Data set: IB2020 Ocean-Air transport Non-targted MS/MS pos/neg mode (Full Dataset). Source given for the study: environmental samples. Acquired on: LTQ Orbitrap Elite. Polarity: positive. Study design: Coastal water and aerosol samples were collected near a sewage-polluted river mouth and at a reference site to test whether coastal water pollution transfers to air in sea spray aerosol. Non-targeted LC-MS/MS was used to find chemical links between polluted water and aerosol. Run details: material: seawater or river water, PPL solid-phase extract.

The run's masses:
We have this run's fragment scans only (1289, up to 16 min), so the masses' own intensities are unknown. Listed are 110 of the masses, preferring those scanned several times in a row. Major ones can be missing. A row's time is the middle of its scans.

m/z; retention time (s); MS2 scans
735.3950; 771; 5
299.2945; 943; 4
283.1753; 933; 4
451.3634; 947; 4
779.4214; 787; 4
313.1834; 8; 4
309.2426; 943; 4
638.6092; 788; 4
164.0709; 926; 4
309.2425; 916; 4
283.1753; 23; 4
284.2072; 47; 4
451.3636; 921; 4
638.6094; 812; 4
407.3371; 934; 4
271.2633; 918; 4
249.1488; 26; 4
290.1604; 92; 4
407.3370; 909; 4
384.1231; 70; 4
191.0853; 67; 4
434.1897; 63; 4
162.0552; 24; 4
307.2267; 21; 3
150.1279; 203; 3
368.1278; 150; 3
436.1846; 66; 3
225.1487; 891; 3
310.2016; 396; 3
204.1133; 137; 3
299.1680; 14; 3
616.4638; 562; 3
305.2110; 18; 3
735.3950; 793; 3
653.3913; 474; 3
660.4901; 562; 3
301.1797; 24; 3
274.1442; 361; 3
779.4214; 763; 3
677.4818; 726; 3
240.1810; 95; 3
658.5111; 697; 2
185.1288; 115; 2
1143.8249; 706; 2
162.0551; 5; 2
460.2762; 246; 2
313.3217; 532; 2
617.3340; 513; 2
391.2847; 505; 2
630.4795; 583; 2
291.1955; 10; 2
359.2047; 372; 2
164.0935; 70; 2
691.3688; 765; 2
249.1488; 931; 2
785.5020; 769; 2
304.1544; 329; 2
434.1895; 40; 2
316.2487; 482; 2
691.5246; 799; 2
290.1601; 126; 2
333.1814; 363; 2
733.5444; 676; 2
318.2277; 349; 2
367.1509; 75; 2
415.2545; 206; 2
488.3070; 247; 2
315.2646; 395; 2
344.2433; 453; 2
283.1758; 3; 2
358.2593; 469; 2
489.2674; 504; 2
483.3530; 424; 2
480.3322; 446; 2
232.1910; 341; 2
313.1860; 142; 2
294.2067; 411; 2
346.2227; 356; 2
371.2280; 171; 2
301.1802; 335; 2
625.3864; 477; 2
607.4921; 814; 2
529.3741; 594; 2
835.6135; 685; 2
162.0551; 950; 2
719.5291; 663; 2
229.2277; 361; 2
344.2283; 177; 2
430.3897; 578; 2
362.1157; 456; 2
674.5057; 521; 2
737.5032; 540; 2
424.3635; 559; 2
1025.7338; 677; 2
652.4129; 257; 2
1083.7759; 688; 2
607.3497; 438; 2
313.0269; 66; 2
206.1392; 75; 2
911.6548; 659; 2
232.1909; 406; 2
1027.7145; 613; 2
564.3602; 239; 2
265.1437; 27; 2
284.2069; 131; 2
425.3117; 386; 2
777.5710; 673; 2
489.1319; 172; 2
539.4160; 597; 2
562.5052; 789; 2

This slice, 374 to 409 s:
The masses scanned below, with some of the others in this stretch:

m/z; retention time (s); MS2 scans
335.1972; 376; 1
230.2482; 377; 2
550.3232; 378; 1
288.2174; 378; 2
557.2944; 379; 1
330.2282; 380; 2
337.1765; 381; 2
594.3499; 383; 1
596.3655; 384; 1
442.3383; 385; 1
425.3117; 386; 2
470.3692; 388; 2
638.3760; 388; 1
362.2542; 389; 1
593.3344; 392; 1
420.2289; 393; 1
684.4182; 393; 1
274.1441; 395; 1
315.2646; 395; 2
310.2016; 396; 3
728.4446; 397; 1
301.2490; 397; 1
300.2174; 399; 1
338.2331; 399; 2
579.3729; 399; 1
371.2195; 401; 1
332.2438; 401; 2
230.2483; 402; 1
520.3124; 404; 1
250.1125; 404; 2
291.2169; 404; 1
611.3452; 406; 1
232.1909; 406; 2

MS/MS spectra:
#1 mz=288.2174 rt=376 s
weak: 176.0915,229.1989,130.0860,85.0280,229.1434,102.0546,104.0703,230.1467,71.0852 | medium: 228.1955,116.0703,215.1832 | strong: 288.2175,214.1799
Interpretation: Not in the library, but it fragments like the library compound (CCCCCCCCCNC(CC(=O)O)C(=O)O) offset by +28.0313 = +C2H4. Formula C15H29NO4, [M+H]+. The formula is firmer than the structure.
Peak formulas, by exact mass:
  71.0852 C5H11+
  102.0546 C4H8NO2+
  116.0703 C5H10NO2+
  130.0860 C6H12NO2+
  214.1799 C12H24NO2+ (loss of C3H6O2)
  228.1955 C13H26NO2+ (loss of C2H4O2)
  288.2175 C15H30NO4+ (precursor)

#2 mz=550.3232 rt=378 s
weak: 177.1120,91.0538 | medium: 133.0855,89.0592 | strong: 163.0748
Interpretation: Likely formula C26H44O11 ([M+NH4]+, ion C26H48NO11+). Class: Benzene and substituted derivatives.
Peak formulas, by exact mass:
  89.0592 C4H9O2+
  133.0855 C6H13O3+
  163.0748 C10H11O2+
Possible structures for C26H44O11 [M+NH4]+ (probability):
  O=C(Cc1ccccc1)OCCOCCOCCOCCOCCOCCOCCOCCOCCO (in silico): 21%
  none of these: 79%

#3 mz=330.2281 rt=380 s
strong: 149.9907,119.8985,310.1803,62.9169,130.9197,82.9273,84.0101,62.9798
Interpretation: Tentative composition C17H32NO5+.

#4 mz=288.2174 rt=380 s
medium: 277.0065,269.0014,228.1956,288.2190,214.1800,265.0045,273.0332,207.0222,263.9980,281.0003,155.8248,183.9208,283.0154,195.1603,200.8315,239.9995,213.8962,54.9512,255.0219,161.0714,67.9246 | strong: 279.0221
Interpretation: Tentative composition C15H30NO4+.

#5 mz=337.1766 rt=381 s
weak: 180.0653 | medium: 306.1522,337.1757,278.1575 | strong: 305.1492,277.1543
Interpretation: Tentative composition C17H25N2O5+.
Peak formulas, by exact mass:
  180.0653 C9H10NO3+
  277.1543 C15H21N2O3+ (loss of C2H4O2)
  305.1492 C16H21N2O4+ (loss of CH4O)
  337.1757 C17H25N2O5+ (precursor)

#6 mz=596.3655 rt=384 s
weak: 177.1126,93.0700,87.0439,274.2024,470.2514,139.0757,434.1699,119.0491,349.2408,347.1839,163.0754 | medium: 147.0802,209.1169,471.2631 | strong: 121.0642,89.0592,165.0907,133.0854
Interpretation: Likely OCCOCCOCCOCCOCCOCCOCCOCCOCCOCCOCCOc1ccccc1 (C28H50O12, [M+NH4]+). Class: Phenol ethers.
Peak formulas, by exact mass:
  87.0439 C4H7O2+
  89.0592 C4H9O2+
  93.0700 C7H9+
  119.0491 C8H7O+
  121.0642 C8H9O+
  133.0854 C6H13O3+
  139.0757 C8H11O2+
  147.0802 C10H11O+
  163.0754 C10H11O2+
  165.0907 C10H13O2+
  209.1169 C12H17O3+
Possible structures for C28H50O12 [M+NH4]+ (probability):
  OCCOCCOCCOCCOCCOCCOCCOCCOCCOCCOCCOc1ccccc1: 75%
  none of these: 25%

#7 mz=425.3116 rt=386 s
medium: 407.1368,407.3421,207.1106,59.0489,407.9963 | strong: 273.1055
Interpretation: Ion formula C21H45O8+; adduct and structure open. This scan alone may not settle the call.

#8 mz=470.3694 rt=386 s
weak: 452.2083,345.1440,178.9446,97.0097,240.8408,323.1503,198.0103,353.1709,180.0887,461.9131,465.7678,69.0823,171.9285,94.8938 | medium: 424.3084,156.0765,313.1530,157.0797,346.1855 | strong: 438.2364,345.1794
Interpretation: Ion formula C23H52NO8+; adduct and structure open. This scan alone may not settle the call.

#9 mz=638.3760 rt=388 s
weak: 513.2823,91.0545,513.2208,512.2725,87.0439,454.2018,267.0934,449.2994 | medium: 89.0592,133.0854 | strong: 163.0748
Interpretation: Likely formula C30H52O13 ([M+NH4]+, ion C30H56NO13+). Class: Benzene and substituted derivatives.
Peak formulas, by exact mass:
  89.0592 C4H9O2+
  133.0854 C6H13O3+
  163.0748 C10H11O2+
Possible structures for C30H52O13 [M+NH4]+ (probability):
  O=C(Cc1ccccc1)OCCOCCOCCOCCOCCOCCOCCOCCOCCOCCOCCO (in silico): 18%
  none of these: 82%

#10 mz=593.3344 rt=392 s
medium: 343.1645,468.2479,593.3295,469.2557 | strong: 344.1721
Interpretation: Likely formula C33H44N4O6 ([M+H]+, ion C33H45N4O6+). Class: Tetrapyrroles and derivatives.
Peak formulas, by exact mass:
  343.1645 C19H23N2O4+
  344.1721 C19H24N2O4+•
  468.2479 C26H34N3O5+
  469.2557 C28H37O6+
  593.3295 C33H45N4O6+ (precursor)
Possible structures for C33H44N4O6 [M+H]+ (probability):
  CCC1=C(C)C(Cc2[nH]c(C=C3N=C(CC4NC(=O)C(C)C4CC)C(C)=C3CCC(=O)O)c(CCC(=O)O)c2C)NC1=O (in silico): 16%
  none of these: 84%

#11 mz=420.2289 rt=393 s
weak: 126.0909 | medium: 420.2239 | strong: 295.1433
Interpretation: Tentative composition C25H30N3O3+.
Peak formulas, by exact mass:
  126.0909 C7H12NO+
  295.1433 C18H19N2O2+
  420.2239 C25H30N3O3+ (precursor)

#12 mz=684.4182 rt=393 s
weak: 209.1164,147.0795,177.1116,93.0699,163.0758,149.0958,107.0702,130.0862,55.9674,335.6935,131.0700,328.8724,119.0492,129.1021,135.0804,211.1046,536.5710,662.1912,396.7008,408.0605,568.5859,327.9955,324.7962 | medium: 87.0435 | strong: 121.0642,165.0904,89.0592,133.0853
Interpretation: [M+NH4]+ of C32H58O14; best candidate, uncertain: OCCOCCOCCOCCOCCOCCOCCOCCOCCOCCOCCOCCOCCOc1ccccc1. Class: Phenol ethers.
Peak formulas, by exact mass:
  87.0435 C4H7O2+
  89.0592 C4H9O2+
  93.0699 C7H9+
  121.0642 C8H9O+
  133.0853 C6H13O3+
  147.0795 C10H11O+
  149.0958 C10H13O+
  165.0904 C10H13O2+
  177.1116 C8H17O4+
  209.1164 C12H17O3+
Possible structures for C32H58O14 [M+NH4]+ (probability):
  OCCOCCOCCOCCOCCOCCOCCOCCOCCOCCOCCOCCOCCOc1ccccc1: 59%
  none of these: 41%

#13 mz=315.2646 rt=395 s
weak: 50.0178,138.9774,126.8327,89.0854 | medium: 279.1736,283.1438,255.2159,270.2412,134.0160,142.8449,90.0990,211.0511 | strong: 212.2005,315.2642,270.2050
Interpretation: Tentative composition C17H35N2O3+.
Peak formulas, by exact mass:
  212.2005 C13H26NO+
  270.2050 C15H28NO3+ (loss of C2H7N)
  270.2412 C16H32NO2+ (loss of CH3NO)
  315.2642 C17H35N2O3+ (precursor)
Possible structures (probability):
  2-[3-(decanoylamino)propyl-dimethylazaniumyl]acetate, CCCCCCCCCC(=O)NCCC[N+](C)(C)CC(=O)[O-] as [M+H]+: 5%
  carboxymethyl-[3-(decanoylamino)propyl]-dimethylazanium, CCCCCCCCCC(=O)NCCC[N+](C)(C)CC(=O)O as [M]+: 5%
  none of these: 90%

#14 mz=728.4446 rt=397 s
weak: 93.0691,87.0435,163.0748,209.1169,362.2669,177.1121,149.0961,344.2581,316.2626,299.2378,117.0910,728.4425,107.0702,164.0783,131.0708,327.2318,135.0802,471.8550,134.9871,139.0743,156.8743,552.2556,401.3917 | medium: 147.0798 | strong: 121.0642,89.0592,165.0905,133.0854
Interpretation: [M+NH4]+ of C34H62O15; best candidate, uncertain: OCCOCCOCCOCCOCCOCCOCCOCCOCCOCCOCCOCCOCCOCCOc1ccccc1. Class: Phenol ethers.
Peak formulas, by exact mass:
  87.0435 C4H7O2+
  89.0592 C4H9O2+
  93.0691 C7H9+
  117.0910 C6H13O2+
  121.0642 C8H9O+
  133.0854 C6H13O3+
  147.0798 C10H11O+
  149.0961 C10H13O+
  163.0748 C10H11O2+
  165.0905 C10H13O2+
  177.1121 C8H17O4+
  209.1169 C12H17O3+
  316.2626 C21H34NO+
  344.2581 C22H34NO2+
  362.2669 C22H36NO3+
  728.4425 C34H66NO15+ (precursor)
Possible structures for C34H62O15 [M+NH4]+ (probability):
  OCCOCCOCCOCCOCCOCCOCCOCCOCCOCCOCCOCCOCCOCCOc1ccccc1: 62%
  none of these: 38%

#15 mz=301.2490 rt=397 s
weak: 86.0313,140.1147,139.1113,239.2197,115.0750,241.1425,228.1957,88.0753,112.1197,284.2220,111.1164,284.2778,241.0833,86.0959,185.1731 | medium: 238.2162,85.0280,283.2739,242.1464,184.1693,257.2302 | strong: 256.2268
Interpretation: Tentatively CCCCCCCCCCCNC(CCC(N)=O)C(=O)O or a related isomer (C16H32N2O3, [M+H]+).
Peak formulas, by exact mass:
  85.0280 C4H5O2+
  115.0750 C6H11O2+
  139.1113 C9H15O+
  184.1693 C11H22NO+
  238.2162 C15H28NO+ (loss of CH5NO2)
  256.2268 C15H30NO2+ (loss of CH3NO)
Possible structures for C16H32N2O3 [M+H]+ (probability):
  CCCCCCCCCCCNC(CCC(N)=O)C(=O)O: 34%
  CCCCCCCCCNCC(=O)NC(C(=O)O)C(C)C: 7%
  none of these: 59%

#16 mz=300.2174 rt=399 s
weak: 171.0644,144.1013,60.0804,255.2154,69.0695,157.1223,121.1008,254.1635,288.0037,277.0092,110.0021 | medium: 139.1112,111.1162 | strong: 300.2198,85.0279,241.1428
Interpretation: [M+H]+ of CAR 9:1, C16H29NO4 (rule-based lipid annotation). The chain is known only by its carbons and double bonds.
Peak formulas, by exact mass:
  60.0804 C3H10N+
  69.0695 C5H9+
  85.0279 C4H5O2+
  111.1162 C8H15+
  139.1112 C9H15O+
  144.1013 C7H14NO2+
  157.1223 C9H17O2+
  171.0644 C8H11O4+
  241.1428 C13H21O4+ (loss of C3H9N)

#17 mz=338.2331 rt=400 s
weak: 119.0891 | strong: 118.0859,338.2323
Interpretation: Likely formula C19H31NO4 ([M+H]+, ion C19H32NO4+). Class: Prenol lipids.
Peak formulas, by exact mass:
  118.0859 C5H12NO2+
  338.2323 C19H32NO4+ (precursor)
Possible structures for C19H31NO4 [M+H]+ (probability):
  C=C1CCCC2(C)CC3OC(=O)C(CNC(C)(CO)CO)C3CC12: 14%
  C=C1CCCC2(C)CC3OC(=O)C(CN(CCO)CCO)C3CC12 (in silico): 13%
  none of these: 73%

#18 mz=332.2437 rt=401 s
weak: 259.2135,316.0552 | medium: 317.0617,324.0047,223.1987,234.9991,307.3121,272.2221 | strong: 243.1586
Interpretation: Tentative composition C17H34NO5+.
Peak formulas, by exact mass:
  243.1586 C13H23O4+ (loss of C4H11NO)

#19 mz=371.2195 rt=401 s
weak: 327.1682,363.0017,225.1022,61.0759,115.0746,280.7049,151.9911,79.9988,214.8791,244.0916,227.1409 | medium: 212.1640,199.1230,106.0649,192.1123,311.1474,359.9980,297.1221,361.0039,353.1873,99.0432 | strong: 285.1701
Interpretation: By mass alone: 115.0746 C6H11O2+, 106.0649 C7H8N+, 99.0432 C5H7O2+, 61.0759 C2H9N2+.

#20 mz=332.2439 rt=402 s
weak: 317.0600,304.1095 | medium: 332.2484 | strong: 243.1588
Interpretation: Ion formula C17H34NO5+; adduct and structure open. This scan alone may not settle the call.
Peak formulas, by exact mass:
  243.1588 C13H23O4+ (loss of C4H11NO)

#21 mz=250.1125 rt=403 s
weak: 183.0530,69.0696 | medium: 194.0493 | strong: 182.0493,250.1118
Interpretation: [M+H]+ of C11H15N5S; best candidate, uncertain: N-(3-methylbut-2-enyl)-2-methylsulfanyl-7H-purin-6-amine, CSc1nc(NCC=C(C)C)c2[nH]cnc2n1.
Peak formulas, by exact mass:
  182.0493 C6H8N5S+ (loss of C5H8)
  194.0493 C7H8N5S+ (loss of C4H8)
  250.1118 C11H16N5S+ (precursor)
Possible structures for C11H15N5S [M+H]+ (probability):
  N-(3-methylbut-2-enyl)-2-methylsulfanyl-7H-purin-6-amine, CSc1nc(NCC=C(C)C)c2[nH]cnc2n1: 62%
  none of these: 38%

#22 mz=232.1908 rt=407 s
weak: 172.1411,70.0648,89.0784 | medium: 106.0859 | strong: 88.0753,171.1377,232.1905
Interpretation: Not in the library, but it fragments like Lauryl diethanolamide (CCCCCCCCCCCC(=O)N(CCO)CCO) offset by -56.0626 = -C4H8. That gives C12H25NO3 ([M+H]+). Reads as C4H8 fewer (shorter chain). Treat the relationship as a lead only.
Peak formulas, by exact mass:
  70.0648 C4H8N+
  88.0753 C4H10NO+
  106.0859 C4H12NO2+
  171.1377 C10H19O2+ (loss of C2H7NO)
  232.1905 C12H26NO3+ (precursor)

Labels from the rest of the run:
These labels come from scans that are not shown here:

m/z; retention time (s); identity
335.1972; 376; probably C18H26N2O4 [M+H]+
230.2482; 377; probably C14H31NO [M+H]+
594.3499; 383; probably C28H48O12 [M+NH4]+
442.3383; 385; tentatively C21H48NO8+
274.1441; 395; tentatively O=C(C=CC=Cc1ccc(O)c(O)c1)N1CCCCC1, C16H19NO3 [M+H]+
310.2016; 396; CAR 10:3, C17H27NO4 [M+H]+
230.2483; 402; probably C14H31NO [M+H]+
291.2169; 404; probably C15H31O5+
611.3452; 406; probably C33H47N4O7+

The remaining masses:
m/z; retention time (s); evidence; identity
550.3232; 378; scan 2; probably C26H44O11 [M+NH4]+
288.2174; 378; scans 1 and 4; probably C15H29NO4 [M+H]+
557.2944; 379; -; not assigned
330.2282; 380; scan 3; tentatively C17H32NO5+
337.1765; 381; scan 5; tentatively C17H25N2O5+
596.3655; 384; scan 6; likely OCCOCCOCCOCCOCCOCCOCCOCCOCCOCCOCCOc1ccccc1, C28H50O12 [M+NH4]+, usually a lab contaminant
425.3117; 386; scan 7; probably C21H45O8+
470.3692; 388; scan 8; probably C23H52NO8+
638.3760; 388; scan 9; probably C30H52O13 [M+NH4]+
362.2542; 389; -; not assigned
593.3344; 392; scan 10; probably C33H44N4O6 [M+H]+
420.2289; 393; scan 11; tentatively C25H30N3O3+
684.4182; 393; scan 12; tentatively OCCOCCOCCOCCOCCOCCOCCOCCOCCOCCOCCOCCOCCOc1ccccc1, C32H58O14 [M+NH4]+, usually a lab contaminant
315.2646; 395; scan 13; tentatively C17H35N2O3+
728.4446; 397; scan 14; tentatively OCCOCCOCCOCCOCCOCCOCCOCCOCCOCCOCCOCCOCCOCCOc1ccccc1, C34H62O15 [M+NH4]+, usually a lab contaminant
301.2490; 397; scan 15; tentatively CCCCCCCCCCCNC(CCC(N)=O)C(=O)O or an isomer, C16H32N2O3 [M+H]+
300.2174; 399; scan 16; CAR 9:1, C16H29NO4 [M+H]+
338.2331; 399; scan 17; probably C19H31NO4 [M+H]+
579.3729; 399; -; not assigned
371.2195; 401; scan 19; not assigned
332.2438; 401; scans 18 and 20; tentatively C17H34NO5+
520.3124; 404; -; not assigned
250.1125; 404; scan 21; tentatively N-(3-methylbut-2-enyl)-2-methylsulfanyl-7H-purin-6-amine, C11H15N5S [M+H]+
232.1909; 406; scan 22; probably C12H25NO3 [M+H]+